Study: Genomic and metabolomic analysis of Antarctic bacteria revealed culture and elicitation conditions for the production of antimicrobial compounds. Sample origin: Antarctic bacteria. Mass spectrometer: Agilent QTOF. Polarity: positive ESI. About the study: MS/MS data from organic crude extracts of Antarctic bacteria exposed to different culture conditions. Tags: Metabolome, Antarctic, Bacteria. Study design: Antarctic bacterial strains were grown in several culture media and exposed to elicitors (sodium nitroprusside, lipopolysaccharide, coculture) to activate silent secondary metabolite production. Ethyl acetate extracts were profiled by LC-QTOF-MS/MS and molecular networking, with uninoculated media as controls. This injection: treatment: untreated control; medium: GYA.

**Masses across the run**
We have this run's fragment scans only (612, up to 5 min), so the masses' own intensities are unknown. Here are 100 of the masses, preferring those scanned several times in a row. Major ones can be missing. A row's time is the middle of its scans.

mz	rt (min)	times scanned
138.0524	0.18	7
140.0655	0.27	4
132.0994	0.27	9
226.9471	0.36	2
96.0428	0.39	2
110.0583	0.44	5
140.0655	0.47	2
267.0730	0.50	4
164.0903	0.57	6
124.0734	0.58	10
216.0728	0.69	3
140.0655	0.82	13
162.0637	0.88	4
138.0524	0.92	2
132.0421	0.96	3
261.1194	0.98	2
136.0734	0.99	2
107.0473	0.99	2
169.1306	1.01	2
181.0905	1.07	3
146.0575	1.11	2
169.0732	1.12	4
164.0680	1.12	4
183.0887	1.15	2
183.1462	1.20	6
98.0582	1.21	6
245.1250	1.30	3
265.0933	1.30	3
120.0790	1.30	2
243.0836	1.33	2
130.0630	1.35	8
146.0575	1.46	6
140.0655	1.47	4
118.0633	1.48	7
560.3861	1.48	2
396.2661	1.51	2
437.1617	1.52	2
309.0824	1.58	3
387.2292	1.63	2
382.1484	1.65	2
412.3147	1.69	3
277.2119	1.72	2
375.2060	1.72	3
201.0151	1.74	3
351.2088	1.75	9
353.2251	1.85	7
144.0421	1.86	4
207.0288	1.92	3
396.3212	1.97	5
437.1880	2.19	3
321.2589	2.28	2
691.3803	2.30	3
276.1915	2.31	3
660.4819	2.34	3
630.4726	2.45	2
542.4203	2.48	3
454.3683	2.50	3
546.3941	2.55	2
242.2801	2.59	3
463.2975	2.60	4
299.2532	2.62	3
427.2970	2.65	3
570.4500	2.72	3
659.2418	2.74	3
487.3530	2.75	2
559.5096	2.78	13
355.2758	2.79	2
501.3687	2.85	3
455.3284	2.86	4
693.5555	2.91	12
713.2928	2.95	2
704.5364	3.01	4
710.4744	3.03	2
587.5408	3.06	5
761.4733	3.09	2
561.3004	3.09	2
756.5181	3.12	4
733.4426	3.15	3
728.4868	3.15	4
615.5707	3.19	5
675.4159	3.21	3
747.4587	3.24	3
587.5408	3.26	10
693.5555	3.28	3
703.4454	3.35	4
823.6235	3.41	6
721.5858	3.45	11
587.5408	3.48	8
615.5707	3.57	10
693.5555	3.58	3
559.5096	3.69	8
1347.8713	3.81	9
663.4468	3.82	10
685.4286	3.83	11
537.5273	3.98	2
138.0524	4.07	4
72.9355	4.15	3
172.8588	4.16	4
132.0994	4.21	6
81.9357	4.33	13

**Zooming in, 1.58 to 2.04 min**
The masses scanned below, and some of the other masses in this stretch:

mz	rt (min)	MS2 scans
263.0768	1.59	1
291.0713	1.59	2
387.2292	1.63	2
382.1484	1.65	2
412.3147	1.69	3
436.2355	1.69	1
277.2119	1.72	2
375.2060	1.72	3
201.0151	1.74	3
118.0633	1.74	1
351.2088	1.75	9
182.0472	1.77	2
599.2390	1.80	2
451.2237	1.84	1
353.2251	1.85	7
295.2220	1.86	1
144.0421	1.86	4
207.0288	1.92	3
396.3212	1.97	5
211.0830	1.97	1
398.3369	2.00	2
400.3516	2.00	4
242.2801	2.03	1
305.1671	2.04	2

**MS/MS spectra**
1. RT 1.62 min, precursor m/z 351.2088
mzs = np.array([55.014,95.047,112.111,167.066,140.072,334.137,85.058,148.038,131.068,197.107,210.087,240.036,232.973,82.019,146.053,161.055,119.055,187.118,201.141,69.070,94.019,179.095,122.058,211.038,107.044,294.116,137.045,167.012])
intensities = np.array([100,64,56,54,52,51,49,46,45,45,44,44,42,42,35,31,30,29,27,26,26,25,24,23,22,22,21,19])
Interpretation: Small ions: 140.072 C7H10NO2+, 112.111 C7H14N+, 69.070 C5H9+.

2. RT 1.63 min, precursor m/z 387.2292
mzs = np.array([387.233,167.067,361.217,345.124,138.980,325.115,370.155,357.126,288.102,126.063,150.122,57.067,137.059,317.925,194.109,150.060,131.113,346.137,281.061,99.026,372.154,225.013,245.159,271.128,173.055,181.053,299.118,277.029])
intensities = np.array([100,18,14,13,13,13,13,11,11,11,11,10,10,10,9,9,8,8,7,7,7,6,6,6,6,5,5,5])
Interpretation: Small ions: 150.122 C5H16N3O2+.

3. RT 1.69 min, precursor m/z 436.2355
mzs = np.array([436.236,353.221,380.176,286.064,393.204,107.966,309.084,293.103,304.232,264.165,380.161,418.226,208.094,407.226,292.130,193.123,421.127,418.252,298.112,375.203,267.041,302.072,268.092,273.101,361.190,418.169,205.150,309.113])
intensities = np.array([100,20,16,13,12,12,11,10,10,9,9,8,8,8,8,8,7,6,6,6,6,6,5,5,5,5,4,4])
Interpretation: Precursor loses H2O to 418.226, C4H8 to 380.176.

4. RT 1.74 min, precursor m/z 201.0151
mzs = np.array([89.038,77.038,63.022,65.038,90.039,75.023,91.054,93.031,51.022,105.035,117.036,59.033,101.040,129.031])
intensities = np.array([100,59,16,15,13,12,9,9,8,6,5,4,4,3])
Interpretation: Tentative formulas, best first: C7H9N2OS2+, score 0.26; C9H6NaO4+, score 0.08.

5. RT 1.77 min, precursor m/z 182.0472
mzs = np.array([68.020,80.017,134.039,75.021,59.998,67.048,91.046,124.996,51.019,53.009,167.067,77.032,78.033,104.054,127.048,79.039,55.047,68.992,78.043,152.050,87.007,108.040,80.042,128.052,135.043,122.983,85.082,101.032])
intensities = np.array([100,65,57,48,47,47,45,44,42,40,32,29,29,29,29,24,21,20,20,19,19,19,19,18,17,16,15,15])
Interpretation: Tentative composition C6H8N5S+. This scan alone may not settle the call. Some main peaks are unassigned, so the spectrum may be mixed.

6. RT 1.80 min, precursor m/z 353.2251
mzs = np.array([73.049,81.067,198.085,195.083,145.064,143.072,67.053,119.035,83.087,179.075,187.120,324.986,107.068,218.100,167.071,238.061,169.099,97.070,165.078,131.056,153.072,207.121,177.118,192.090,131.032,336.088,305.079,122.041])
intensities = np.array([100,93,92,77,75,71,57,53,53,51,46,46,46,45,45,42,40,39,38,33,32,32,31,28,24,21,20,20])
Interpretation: Tentative composition C18H34NaO5+. This scan alone may not settle the call.

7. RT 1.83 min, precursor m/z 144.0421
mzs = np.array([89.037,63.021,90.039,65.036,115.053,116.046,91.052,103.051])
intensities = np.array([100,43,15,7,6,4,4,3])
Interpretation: Tentative composition C9H6NO+.

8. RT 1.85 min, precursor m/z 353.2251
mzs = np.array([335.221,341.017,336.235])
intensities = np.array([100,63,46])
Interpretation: Tentative composition C18H34NaO5+. This scan alone may not settle the call.

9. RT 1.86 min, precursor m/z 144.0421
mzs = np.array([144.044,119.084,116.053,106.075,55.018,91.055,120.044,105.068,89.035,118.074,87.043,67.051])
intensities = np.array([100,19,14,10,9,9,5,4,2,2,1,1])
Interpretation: Small ions: 87.043 C4H7O2+, 55.018 C3H3O+.

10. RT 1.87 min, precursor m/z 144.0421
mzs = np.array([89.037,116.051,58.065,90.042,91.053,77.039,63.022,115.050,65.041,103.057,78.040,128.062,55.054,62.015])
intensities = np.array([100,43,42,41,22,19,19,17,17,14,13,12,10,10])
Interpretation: Small ions: 77.039 C6H5+.

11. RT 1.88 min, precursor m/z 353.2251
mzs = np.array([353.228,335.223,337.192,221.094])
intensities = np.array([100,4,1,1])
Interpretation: Tentative composition C18H34NaO5+. This scan alone may not settle the call.

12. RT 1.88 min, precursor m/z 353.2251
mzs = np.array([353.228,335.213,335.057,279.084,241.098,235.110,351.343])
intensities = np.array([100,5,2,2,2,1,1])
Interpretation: Tentative composition C18H34NaO5+. This scan alone may not settle the call.

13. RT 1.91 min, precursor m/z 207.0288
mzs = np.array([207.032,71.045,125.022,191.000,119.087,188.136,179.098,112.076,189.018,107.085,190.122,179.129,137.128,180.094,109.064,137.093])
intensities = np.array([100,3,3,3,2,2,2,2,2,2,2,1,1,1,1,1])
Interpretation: Precursor loses H2O to 189.018.

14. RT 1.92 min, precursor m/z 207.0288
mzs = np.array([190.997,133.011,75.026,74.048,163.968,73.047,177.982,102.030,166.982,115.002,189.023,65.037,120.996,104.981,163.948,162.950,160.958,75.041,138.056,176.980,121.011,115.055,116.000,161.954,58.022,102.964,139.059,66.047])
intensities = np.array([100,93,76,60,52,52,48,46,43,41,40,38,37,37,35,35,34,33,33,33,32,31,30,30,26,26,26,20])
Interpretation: Small ions: 115.002 C4H3O4+.

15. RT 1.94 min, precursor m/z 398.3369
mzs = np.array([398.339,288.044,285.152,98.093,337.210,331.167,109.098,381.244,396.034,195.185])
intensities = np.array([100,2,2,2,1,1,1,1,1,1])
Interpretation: The ion is C27H44NO+. This scan alone may not settle the call.

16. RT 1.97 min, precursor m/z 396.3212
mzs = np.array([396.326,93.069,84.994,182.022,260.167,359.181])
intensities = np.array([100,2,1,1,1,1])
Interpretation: Tentative composition C27H42NO+. This scan alone may not settle the call.

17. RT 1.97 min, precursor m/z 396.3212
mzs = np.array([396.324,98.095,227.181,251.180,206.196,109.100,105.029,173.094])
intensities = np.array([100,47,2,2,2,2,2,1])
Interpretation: Tentative formulas, best first: C22H42N3O3+, score 0.14. Small ions: 98.095 C6H12N+.

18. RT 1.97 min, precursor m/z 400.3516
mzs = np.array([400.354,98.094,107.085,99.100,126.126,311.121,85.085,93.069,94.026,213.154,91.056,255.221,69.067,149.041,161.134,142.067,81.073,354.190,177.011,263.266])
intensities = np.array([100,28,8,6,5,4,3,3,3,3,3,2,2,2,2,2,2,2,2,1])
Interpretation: The ion is C27H46NO+. This scan alone may not settle the call.

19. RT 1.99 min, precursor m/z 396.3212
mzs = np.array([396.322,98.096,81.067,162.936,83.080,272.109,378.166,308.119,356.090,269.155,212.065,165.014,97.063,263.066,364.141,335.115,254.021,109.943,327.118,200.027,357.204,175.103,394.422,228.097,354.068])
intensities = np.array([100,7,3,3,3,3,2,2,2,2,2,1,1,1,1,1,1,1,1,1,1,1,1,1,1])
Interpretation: Tentative composition C27H42NO+. This scan alone may not settle the call.

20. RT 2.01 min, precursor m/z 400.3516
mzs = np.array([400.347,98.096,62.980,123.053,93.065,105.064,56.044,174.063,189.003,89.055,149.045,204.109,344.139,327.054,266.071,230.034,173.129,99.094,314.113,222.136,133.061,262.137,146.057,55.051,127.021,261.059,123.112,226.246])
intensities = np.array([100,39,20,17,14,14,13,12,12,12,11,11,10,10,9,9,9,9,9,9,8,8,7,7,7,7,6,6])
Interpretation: Small ions: 105.064 C3H9N2O2+, 98.096 C6H12N+.

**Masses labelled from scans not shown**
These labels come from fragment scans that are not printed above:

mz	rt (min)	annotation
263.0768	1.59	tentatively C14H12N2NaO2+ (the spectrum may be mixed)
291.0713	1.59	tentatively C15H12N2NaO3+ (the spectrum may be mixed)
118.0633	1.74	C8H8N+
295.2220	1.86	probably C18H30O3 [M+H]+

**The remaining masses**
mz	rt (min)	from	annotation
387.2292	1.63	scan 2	unknown
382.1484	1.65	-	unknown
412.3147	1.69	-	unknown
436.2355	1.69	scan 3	unknown
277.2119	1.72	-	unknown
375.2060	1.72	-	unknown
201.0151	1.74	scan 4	unknown
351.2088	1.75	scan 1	unknown
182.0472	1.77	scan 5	tentatively C6H8N5S+ (the spectrum may be mixed)
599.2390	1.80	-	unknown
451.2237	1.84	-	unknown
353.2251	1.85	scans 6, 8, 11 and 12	tentatively C18H34NaO5+
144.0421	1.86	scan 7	tentatively C9H6NO+
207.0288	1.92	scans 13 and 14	unknown
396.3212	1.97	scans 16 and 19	tentatively C27H42NO+
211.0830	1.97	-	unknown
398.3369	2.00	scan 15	probably C27H44NO+
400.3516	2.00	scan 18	probably C27H46NO+
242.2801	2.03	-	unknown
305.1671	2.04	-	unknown